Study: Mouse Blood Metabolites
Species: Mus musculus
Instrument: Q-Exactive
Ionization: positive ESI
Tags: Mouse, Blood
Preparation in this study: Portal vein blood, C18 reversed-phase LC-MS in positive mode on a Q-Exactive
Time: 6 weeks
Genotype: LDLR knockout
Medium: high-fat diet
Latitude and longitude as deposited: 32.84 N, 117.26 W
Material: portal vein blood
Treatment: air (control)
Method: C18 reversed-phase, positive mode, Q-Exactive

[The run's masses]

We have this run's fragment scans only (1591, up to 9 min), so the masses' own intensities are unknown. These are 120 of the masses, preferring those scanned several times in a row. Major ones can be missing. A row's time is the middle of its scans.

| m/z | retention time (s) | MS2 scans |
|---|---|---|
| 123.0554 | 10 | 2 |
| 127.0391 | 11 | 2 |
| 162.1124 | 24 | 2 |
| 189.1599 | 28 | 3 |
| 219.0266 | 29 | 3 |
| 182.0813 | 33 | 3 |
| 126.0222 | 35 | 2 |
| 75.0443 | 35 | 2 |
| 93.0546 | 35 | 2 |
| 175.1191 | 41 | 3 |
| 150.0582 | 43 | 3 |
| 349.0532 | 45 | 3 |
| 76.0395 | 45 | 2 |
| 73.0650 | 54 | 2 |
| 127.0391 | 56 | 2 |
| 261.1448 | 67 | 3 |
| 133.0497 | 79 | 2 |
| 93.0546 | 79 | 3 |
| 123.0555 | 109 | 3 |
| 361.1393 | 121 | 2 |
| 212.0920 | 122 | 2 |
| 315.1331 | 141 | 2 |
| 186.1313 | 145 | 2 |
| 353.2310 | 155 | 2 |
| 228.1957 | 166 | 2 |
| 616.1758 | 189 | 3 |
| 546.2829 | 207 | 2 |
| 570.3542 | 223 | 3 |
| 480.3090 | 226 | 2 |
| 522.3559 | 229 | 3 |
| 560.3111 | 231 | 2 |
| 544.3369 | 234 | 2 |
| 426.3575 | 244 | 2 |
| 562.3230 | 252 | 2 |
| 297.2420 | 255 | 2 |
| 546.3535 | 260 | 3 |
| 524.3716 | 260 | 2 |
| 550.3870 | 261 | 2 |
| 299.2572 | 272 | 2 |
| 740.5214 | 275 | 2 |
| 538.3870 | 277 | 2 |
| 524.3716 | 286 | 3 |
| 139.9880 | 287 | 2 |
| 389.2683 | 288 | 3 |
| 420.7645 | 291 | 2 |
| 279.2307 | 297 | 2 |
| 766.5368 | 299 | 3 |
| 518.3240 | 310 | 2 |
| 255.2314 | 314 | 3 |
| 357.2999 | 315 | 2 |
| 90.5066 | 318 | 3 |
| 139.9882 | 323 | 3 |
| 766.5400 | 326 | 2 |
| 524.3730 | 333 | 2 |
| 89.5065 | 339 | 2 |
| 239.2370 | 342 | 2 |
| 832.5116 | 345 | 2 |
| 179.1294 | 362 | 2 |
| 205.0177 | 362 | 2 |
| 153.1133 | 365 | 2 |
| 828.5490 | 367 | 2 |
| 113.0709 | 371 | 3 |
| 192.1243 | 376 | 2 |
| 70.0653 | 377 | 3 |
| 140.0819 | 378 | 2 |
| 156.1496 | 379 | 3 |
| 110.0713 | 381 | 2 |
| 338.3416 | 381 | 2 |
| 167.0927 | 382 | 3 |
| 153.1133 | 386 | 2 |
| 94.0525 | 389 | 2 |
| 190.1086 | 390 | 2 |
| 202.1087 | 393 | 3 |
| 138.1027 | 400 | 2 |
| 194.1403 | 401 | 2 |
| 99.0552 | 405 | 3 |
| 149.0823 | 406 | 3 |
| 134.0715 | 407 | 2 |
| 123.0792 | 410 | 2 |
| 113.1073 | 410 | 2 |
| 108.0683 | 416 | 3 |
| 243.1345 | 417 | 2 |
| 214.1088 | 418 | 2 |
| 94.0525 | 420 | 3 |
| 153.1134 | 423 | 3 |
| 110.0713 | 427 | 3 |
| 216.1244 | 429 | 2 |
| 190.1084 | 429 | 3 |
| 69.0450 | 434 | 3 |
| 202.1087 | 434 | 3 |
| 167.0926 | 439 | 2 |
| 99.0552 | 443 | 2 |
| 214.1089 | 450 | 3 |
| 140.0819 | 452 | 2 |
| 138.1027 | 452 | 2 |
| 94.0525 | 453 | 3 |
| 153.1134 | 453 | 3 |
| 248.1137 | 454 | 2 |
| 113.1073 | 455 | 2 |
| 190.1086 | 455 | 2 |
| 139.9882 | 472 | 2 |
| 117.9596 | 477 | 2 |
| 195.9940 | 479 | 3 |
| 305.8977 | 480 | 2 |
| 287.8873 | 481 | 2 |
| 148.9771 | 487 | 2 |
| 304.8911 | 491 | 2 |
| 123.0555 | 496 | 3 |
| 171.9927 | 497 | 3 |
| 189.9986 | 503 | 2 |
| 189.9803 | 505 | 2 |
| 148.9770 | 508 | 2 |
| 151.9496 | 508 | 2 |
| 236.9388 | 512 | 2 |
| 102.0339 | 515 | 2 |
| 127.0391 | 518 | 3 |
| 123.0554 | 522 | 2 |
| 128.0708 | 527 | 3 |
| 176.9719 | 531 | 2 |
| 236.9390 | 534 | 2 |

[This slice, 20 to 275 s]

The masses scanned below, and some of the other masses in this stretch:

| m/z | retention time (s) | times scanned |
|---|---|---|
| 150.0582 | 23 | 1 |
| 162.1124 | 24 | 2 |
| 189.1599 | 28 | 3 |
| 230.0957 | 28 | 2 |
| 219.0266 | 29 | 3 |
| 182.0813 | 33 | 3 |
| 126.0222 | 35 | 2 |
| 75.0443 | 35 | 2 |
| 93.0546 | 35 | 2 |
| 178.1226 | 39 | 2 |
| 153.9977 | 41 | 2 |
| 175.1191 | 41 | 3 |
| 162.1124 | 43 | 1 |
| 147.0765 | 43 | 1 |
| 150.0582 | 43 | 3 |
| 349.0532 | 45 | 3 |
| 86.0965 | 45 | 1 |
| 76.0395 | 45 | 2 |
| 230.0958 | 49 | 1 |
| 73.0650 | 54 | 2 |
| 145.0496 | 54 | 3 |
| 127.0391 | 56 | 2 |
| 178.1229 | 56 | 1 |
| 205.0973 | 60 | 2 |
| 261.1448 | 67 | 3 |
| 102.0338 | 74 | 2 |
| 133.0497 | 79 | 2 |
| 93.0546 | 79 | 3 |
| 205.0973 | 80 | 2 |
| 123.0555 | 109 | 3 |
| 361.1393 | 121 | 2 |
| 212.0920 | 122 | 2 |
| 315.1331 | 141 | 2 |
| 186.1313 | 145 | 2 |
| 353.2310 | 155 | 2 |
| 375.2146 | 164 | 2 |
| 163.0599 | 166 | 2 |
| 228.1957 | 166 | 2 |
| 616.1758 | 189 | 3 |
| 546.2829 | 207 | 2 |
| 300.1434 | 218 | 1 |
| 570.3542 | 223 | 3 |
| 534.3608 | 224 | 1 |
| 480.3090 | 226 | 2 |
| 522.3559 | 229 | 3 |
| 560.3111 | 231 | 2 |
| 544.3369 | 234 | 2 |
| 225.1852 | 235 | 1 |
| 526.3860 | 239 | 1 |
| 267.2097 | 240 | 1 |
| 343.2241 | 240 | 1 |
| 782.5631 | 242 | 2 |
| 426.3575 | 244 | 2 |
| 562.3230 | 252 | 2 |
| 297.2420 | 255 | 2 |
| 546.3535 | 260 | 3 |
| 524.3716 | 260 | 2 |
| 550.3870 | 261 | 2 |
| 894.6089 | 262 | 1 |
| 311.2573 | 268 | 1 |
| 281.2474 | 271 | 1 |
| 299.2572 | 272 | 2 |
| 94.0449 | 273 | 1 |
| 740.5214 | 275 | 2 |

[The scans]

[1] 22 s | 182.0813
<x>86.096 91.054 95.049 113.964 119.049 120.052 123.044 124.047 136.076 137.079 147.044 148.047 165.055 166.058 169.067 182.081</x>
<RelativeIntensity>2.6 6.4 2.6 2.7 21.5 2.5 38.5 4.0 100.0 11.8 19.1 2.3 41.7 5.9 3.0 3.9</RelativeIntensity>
Putatively Tyrosine (C9H11NO3, [M+H]+): NC(Cc1ccc(O)cc1)C(=O)O.
Assigned peaks:
- 182.081: C9H12NO3+ (precursor)
- 165.055: C9H9O3+ (loss of NH3)
- 147.044: C9H7O2+ (loss of H2O + NH3)
- 136.076: C8H10NO+ (loss of CH2O2)
- 123.044: C7H7O2+ (loss of C2H5NO)
- 119.049: C8H7O+ (loss of CH5NO2)
- 95.049: C6H7O+ (loss of C3H5NO2)
- 91.054: C7H7+ (loss of C2H5NO3)

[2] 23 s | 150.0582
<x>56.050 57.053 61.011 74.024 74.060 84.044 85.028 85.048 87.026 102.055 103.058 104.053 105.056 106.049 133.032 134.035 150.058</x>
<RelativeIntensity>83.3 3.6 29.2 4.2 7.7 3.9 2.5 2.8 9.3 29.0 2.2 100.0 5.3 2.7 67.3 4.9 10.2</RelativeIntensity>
Neutral formula C5H11NO2S ([M+H]+); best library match Methionine, SMILES C(CSC)C(N)C(=O)O.
Assigned peaks:
- 150.058: C5H12NO2S+ (precursor)
- 133.032: C5H9O2S+ (loss of NH3)
- 104.053: C4H10NS+ (loss of CH2O2)
- 102.055: C4H8NO2+ (loss of CH4S)
- 87.026: C4H7S+ (loss of CH5NO2)
- 85.028: C4H5O2+
- 84.044: C4H6NO+
- 74.060: C3H8NO+ (loss of C2H4OS)
- 74.024: C2H4NO2+ (loss of C3H8S)
- 61.011: C2H5S+ (loss of C3H7NO2)
- 56.050: C3H6N+ (loss of C2H6O2S)

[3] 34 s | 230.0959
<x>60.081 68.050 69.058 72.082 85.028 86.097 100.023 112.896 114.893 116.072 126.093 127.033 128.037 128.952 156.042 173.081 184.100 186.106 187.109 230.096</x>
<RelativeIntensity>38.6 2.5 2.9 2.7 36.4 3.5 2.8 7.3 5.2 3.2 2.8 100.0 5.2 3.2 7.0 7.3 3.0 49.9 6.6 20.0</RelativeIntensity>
The ion is C9H16N3O2S+.
Assigned peaks:
- 230.096: C9H16N3O2S+ (precursor)
- 186.106: C8H16N3S+ (loss of CO2)
- 127.033: C5H7N2S+
- 85.028: C4H5O2+
- 60.081: C3H10N+

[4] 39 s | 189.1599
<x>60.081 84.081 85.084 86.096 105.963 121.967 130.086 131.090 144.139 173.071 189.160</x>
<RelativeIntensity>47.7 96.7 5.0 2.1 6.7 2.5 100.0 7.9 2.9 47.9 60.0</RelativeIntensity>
[M+H]+, C9H20N2O2, C[N+](C)(C)CCCCC(N)C(=O)[O-], Nepsilon,nepsilon,nepsilon-trimethyllysine [level 2].
Assigned peaks:
- 189.160: C9H21N2O2+ (precursor)
- 144.139: C8H18NO+ (loss of CH3NO)
- 130.086: C6H12NO2+ (loss of C3H9N)
- 86.096: C5H12N+
- 84.081: C5H10N+
- 60.081: C3H10N+ protonated trimethylamine

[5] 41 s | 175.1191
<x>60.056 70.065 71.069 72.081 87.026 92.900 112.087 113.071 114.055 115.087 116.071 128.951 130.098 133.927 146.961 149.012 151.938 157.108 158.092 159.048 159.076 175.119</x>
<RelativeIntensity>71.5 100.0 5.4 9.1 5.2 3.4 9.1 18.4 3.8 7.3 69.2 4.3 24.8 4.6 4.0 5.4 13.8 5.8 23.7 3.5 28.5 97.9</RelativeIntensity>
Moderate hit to Arginine, N=C(N)NCCCC(N)C(=O)O; C6H14N4O2 as [M+H]+. The formula is firmer than the structure.
Assigned peaks:
- 175.119: C6H15N4O2+ (precursor)
- 158.092: C6H12N3O2+ (loss of NH3)
- 157.108: C6H13N4O+ (loss of H2O)
- 130.098: C5H12N3O+ (loss of CH3NO)
- 116.071: C5H10NO2+ (loss of CH5N3)
- 115.087: C5H11N2O+ (loss of CH4N2O)
- 113.071: C5H9N2O+ (loss of CH6N2O)
- 112.087: C5H10N3+ (loss of CH5NO2)
- 72.081: C4H10N+
- 70.065: C4H8N+

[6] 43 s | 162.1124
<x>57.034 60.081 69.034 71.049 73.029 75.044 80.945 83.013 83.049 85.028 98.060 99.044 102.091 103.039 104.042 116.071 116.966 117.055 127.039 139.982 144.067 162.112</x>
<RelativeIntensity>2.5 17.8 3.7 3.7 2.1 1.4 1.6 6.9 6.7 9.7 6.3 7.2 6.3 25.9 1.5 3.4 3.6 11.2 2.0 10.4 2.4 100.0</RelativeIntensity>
The ion is C7H16NO3+.
Assigned peaks:
- 162.112: C7H16NO3+ (precursor)
- 117.055: C5H9O3+ (loss of C2H7N)
- 116.071: C5H10NO2+ (loss of C2H6O)
- 103.039: C4H7O3+ (loss of C3H9N)
- 102.091: C5H12NO+ (loss of C2H4O2)
- 99.044: C5H7O2+
- 98.060: C5H8NO+
- 85.028: C4H5O2+
- 83.049: C5H7O+
- 83.013: C4H3O2+
- 75.044: C3H7O2+ (loss of C4H9NO)
- 73.029: C3H5O2+ (loss of C4H11NO)
- 71.049: C4H7O+ (loss of C3H9NO2)
- 69.034: C4H5O+
- 60.081: C3H10N+
- 57.034: C3H5O+

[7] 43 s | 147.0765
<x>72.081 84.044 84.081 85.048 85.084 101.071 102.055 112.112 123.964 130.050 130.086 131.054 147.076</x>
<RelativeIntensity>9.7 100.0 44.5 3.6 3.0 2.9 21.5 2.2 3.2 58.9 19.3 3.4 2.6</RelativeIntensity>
Glutamine, NC(=O)CCC(N)C(=O)O; C5H10N2O3, [M+H]+. No standard was run.
Assigned peaks:
- 147.076: C5H11N2O3+ (precursor)
- 130.050: C5H8NO3+ (loss of NH3)
- 102.055: C4H8NO2+ (loss of CH3NO)
- 84.044: C4H6NO+ (loss of CH5NO2)
- 72.081: C4H10N+ (loss of CHNO3)
Candidates for C5H10N2O3 [M+H]+, with the chance of each:
- Glutamine, NC(=O)CCC(N)C(=O)O: 0.92
- other: 0.08

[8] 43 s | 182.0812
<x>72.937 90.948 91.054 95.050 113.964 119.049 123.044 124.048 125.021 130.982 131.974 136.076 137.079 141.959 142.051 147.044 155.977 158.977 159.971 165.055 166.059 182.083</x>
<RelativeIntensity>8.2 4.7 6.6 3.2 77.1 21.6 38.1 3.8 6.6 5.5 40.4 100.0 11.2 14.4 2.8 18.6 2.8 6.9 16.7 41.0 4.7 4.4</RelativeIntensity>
Tyrosine, NC(Cc1ccc(O)cc1)C(=O)O; C9H11NO3, [M+H]+. No standard was run. Likely class: Carboxylic acids and derivatives.
Assigned peaks:
- 182.083: C9H12NO3+ (precursor)
- 165.055: C9H9O3+ (loss of NH3)
- 147.044: C9H7O2+ (loss of H2O + NH3)
- 136.076: C8H10NO+ tyrosine immonium
- 123.044: C7H7O2+ (loss of C2H5NO)
- 119.049: C8H7O+ (loss of CH5NO2)
- 91.054: C7H7+ benzyl/tropylium
Candidates for C9H11NO3 [M+H]+, with the chance of each:
- Tyrosine, NC(Cc1ccc(O)cc1)C(=O)O: 0.94
- other: 0.06

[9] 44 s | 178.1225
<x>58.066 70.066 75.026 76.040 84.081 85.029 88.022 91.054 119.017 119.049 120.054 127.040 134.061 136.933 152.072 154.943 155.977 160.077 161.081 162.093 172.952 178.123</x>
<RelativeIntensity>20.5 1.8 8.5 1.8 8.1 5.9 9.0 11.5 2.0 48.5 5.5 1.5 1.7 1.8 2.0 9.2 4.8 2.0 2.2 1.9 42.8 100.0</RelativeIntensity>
The ion is C11H16NO+.
Assigned peaks:
- 178.123: C11H16NO+ (precursor)
- 119.049: C8H7O+ (loss of C3H9N)
- 91.054: C7H7+ (loss of C4H9NO)
- 84.081: C5H10N+ (loss of C6H6O)
- 58.066: C3H8N+
Candidates for C11H16NO [M]+, with the chance of each:
- (2-formylphenyl)methyl-trimethylazanium, C[N+](C)(C)Cc1ccccc1C=O: 0.28
- (3-formylphenyl)methyl-trimethylazanium, C[N+](C)(C)Cc1cccc(C=O)c1: 0.22
- trimethyl(phenacyl)azanium, C[N+](C)(C)CC(=O)c1ccccc1: 0.10
- other: 0.40

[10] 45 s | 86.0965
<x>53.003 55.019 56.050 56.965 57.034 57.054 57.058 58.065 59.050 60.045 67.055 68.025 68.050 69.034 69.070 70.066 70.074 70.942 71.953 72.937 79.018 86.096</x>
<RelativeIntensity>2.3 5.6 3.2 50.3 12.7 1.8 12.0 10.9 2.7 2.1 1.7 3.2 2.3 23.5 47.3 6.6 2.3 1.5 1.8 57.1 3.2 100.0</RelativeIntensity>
The ion is C5H12N+. Possibly formed in the source.

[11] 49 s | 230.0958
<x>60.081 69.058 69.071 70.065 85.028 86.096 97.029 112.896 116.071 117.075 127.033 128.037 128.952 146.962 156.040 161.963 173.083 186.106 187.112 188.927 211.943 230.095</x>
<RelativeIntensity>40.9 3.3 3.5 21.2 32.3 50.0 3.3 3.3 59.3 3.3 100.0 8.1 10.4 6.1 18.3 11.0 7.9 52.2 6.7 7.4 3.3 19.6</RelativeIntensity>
The ion is C9H16N3O2S+.
Assigned peaks:
- 230.095: C9H16N3O2S+ (precursor)
- 186.106: C8H16N3S+ (loss of CO2)
- 127.033: C5H7N2S+
- 116.071: C5H10NO2+
- 86.096: C5H12N+
- 85.028: C4H5O2+
- 70.065: C4H8N+
- 60.081: C3H10N+

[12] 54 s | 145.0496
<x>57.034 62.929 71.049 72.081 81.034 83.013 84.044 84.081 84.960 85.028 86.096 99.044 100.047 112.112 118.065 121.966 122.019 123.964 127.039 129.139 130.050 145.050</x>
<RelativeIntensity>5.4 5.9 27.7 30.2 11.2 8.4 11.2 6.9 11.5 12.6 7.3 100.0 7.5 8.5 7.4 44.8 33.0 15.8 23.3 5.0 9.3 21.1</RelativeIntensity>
The ion is C6H9O4+.
Assigned peaks:
- 145.050: C6H9O4+ (precursor)
- 127.039: C6H7O3+ (loss of H2O)
- 99.044: C5H7O2+ (loss of CH2O2)
- 85.028: C4H5O2+ (loss of C2H4O2)
- 83.013: C4H3O2+ (loss of C2H6O2)
- 81.034: C5H5O+ (loss of CH2O2 + H2O)
- 71.049: C4H7O+ (loss of C2H2O3)
- 57.034: C3H5O+ (loss of C3H4O3)

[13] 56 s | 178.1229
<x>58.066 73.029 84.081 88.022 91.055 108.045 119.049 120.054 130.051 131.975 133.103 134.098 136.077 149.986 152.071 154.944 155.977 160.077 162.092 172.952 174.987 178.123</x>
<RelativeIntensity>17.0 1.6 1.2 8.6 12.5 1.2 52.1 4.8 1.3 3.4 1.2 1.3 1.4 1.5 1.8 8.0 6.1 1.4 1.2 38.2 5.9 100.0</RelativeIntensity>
The ion is C11H16NO+.
Assigned peaks:
- 178.123: C11H16NO+ (precursor)
- 119.049: C8H7O+ (loss of C3H9N)
- 91.055: C7H7+ (loss of C4H9NO)
- 58.066: C3H8N+
Candidates for C11H16NO [M]+, with the chance of each:
- (2-formylphenyl)methyl-trimethylazanium, C[N+](C)(C)Cc1ccccc1C=O: 0.28
- (3-formylphenyl)methyl-trimethylazanium, C[N+](C)(C)Cc1cccc(C=O)c1: 0.22
- trimethyl(phenacyl)azanium, C[N+](C)(C)CC(=O)c1ccccc1: 0.10
- other: 0.40

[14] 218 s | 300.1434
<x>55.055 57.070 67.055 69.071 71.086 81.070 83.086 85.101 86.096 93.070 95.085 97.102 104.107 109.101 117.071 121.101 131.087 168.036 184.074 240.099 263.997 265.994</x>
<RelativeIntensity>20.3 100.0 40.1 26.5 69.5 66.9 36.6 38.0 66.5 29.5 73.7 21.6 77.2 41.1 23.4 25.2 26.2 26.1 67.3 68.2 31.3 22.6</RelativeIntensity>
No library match. Candidate ion formulas, none certain: C14H22NO6+, score 0.44. Small ions: 121.101 C9H13+, 109.101 C8H13+, 104.107 C5H14NO+, 97.102 C7H13+, 95.085 C7H11+, 93.070 C7H9+, 86.096 C5H12N+, 85.101 C6H13+, 83.086 C6H11+, 81.070 C6H9+, 71.086 C5H11+, 69.071 C5H9+, 67.055 C5H7+, 57.070 C4H9+, 55.055 C4H7+. Commonly read as 104.107 (choline), though other structures fit.

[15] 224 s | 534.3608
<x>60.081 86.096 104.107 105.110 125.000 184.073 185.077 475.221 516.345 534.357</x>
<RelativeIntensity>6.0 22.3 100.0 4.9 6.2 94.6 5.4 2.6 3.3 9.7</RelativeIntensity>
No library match. Candidate ion formulas, none certain: C25H53NNaO9+, score 0.12. Small ions: 104.107 C5H14NO+, 86.096 C5H12N+, 60.081 C3H10N+. Commonly read as 104.107 (choline), though other structures fit.

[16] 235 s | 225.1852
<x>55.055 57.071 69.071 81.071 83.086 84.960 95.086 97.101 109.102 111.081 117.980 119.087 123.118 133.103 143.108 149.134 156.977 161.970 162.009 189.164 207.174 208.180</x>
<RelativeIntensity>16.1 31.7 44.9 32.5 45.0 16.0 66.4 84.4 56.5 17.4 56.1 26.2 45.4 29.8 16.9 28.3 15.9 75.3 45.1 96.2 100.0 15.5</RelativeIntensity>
The ion is C14H25O2+. This scan alone may not settle the call.
Assigned peaks:
- 207.174: C14H23O+ (loss of H2O)
- 189.164: C14H21+ (loss of 2 H2O)
- 143.108: C8H15O2+ (loss of C6H10)
- 119.087: C9H11+
- 111.081: C7H11O+
- 97.101: C7H13+
- 95.086: C7H11+
- 83.086: C6H11+
- 81.071: C6H9+
- 69.071: C5H9+
- 57.071: C4H9+
- 55.055: C4H7+

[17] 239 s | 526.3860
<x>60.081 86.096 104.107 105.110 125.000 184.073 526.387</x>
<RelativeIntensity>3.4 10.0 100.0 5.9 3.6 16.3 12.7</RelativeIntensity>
The ion is C26H57NO7P+.
Assigned peaks:
- 526.387: C26H57NO7P+ (precursor)
- 184.073: C5H15NO4P+
- 104.107: C5H14NO+
- 86.096: C5H12N+

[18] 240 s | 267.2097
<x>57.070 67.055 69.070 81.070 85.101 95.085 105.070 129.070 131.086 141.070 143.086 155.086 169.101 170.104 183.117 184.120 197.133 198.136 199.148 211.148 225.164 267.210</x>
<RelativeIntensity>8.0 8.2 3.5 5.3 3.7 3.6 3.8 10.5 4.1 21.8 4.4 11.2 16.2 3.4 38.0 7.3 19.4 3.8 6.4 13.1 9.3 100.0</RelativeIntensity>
The ion is C20H27+.
Assigned peaks:
- 267.210: C20H27+ (precursor)
- 225.164: C17H21+ (loss of C3H6)
- 211.148: C16H19+ (loss of C4H8)
- 199.148: C15H19+ (loss of C5H8)
- 197.133: C15H17+ (loss of C5H10)
- 183.117: C14H15+ (loss of C6H12)
- 169.101: C13H13+ (loss of C7H14)
- 155.086: C12H11+
- 143.086: C11H11+
- 141.070: C11H9+
- 131.086: C10H11+
- 129.070: C10H9+
- 105.070: C8H9+
- 95.085: C7H11+
- 85.101: C6H13+
- 81.070: C6H9+
- 69.070: C5H9+
- 67.055: C5H7+
- 57.070: C4H9+

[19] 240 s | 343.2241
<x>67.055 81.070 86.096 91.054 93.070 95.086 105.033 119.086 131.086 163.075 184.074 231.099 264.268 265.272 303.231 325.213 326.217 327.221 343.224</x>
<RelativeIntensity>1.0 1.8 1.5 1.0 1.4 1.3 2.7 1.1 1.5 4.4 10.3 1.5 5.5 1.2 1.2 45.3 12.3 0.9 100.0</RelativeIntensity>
The ion is C20H32NaO3+.
Assigned peaks:
- 343.224: C20H32NaO3+ (precursor)
- 325.213: C20H30NaO2+ (loss of H2O)
- 163.075: C10H11O2+
- 105.033: C7H5O+
- 81.070: C6H9+

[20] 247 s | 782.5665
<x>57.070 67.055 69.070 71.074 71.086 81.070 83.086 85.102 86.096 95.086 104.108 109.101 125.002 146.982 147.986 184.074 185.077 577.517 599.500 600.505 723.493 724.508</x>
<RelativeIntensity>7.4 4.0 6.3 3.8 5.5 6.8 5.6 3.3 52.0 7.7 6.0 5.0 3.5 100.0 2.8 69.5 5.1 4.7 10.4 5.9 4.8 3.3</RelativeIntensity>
C42H82NNaO8P+; most likely C42H82NO8P as [M+Na]+. No structure assigned. Likely class: Glycerophospholipids.
Assigned peaks:
- 723.493: C39H73NaO8P+ (loss of C3H9N)
- 146.982: C2H5NaO4P+
- 109.101: C8H13+
- 95.086: C7H11+
- 86.096: C5H12N+
- 83.086: C6H11+
- 81.070: C6H9+
- 71.086: C5H11+
- 69.070: C5H9+
- 67.055: C5H7+
- 57.070: C4H9+

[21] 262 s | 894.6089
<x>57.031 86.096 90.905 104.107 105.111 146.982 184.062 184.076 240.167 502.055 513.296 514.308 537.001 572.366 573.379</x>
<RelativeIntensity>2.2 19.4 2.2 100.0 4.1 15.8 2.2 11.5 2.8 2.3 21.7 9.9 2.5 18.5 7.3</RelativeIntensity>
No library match. Formula: undetermined. Small ions: 104.107 C5H14NO+, 86.096 C5H12N+. Commonly read as 104.107 (choline), 86.096 (leucine or isoleucine immonium), though other structures fit.

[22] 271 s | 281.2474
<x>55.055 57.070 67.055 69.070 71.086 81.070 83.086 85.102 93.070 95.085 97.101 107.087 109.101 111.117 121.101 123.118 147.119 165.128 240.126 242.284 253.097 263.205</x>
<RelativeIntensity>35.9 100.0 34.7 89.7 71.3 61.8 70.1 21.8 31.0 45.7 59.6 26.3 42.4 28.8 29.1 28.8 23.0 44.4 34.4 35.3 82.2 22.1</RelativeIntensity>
Ion formula probably C18H33O2+. This ion alone may not settle the call.
Assigned peaks:
- 165.128: C11H17O+
- 121.101: C9H13+
- 111.117: C8H15+
- 109.101: C8H13+
- 97.101: C7H13+
- 95.085: C7H11+
- 93.070: C7H9+
- 85.102: C6H13+
- 83.086: C6H11+
- 81.070: C6H9+
- 71.086: C5H11+
- 69.070: C5H9+
- 67.055: C5H7+
- 57.070: C4H9+
- 55.055: C4H7+

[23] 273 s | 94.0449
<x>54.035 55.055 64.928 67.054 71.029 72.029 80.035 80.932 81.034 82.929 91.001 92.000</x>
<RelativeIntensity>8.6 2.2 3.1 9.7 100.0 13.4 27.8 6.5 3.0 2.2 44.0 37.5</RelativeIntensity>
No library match. Formula: undetermined.

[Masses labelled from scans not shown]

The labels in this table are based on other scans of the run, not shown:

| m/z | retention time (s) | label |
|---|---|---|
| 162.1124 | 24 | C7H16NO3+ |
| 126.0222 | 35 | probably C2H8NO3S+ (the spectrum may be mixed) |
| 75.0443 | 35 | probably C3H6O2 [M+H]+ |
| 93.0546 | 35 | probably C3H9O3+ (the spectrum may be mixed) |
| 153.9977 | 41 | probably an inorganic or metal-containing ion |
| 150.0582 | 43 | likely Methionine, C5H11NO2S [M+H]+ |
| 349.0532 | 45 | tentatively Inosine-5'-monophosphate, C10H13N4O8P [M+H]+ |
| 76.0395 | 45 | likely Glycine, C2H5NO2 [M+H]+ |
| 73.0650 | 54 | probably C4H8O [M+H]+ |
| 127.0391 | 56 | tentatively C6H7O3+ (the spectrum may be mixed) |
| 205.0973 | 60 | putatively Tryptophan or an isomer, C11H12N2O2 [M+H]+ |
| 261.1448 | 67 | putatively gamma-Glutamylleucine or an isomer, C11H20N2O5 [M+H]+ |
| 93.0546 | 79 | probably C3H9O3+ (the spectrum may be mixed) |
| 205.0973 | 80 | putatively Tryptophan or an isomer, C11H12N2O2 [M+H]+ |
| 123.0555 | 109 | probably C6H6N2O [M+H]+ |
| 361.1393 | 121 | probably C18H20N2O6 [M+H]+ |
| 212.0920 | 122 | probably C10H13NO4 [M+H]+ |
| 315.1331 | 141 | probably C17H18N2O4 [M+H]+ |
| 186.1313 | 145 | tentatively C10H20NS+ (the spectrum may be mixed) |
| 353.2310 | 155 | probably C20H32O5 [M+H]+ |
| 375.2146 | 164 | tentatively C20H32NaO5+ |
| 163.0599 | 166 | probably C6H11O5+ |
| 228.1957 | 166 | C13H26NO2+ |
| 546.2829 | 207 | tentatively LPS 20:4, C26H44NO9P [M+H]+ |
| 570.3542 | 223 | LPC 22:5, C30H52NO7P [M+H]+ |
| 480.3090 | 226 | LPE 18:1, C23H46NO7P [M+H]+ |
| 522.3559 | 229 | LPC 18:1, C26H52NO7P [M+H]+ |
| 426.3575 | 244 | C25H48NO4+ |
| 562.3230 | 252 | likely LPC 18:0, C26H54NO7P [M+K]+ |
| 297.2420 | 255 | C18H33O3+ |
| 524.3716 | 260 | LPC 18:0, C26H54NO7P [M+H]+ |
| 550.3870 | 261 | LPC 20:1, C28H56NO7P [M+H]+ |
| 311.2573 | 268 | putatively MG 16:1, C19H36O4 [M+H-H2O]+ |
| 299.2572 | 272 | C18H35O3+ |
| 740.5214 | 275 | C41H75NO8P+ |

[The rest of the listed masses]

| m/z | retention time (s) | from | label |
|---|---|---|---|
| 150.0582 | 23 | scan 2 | putatively Methionine, C5H11NO2S [M+H]+ |
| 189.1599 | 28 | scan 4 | putatively Nepsilon,nepsilon,nepsilon-trimethyllysine, C9H20N2O2 [M+H]+ |
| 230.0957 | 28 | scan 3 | C9H16N3O2S+ |
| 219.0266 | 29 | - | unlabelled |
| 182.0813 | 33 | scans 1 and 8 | putatively Tyrosine, C9H11NO3 [M+H]+ |
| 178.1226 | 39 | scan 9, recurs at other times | C11H16NO+ (perhaps background, or a peak's tail) |
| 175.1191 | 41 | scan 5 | tentatively Arginine or an isomer, C6H14N4O2 [M+H]+ |
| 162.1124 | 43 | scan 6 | C7H16NO3+ |
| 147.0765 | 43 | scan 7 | Glutamine, C5H10N2O3 [M+H]+ |
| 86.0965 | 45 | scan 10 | probably C5H12N+ |
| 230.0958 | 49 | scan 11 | C9H16N3O2S+ |
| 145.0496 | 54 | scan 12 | C6H9O4+ |
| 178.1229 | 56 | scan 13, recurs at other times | C11H16NO+ (perhaps background, or a peak's tail) |
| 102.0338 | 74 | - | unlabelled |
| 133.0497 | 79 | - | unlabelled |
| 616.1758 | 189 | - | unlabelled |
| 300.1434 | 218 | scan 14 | unlabelled |
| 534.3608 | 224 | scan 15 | unlabelled |
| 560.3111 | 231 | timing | probably [M+K]+ of the molecule that gives 522.3559 (LPC 18:1) |
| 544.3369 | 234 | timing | probably [M+Na]+ of the molecule that gives 522.3559 (LPC 18:1) |
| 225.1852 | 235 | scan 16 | probably C14H25O2+ |
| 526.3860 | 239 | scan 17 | C26H57NO7P+ |
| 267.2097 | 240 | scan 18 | C20H27+ |
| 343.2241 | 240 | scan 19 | C20H32NaO3+ |
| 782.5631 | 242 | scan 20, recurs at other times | probably C42H82NO8P [M+Na]+ (perhaps background, or a peak's tail) |
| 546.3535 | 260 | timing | probably [M+Na]+ of the molecule that gives 524.3716 (LPC 18:0) |
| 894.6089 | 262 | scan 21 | unlabelled |
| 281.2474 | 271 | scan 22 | tentatively C18H33O2+ |
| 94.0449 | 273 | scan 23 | unlabelled |

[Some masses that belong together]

- At 229 s, 3 masses probably come from one molecule, LPC 18:1 (C26H52NO7P): 522.3559 [M+H]+, 544.3369 [M+Na]+ and 560.3111 [M+K]+.
- At 260 s, 2 masses probably come from one molecule, LPC 18:0 (C26H54NO7P): 524.3716 [M+H]+ and 546.3535 [M+Na]+.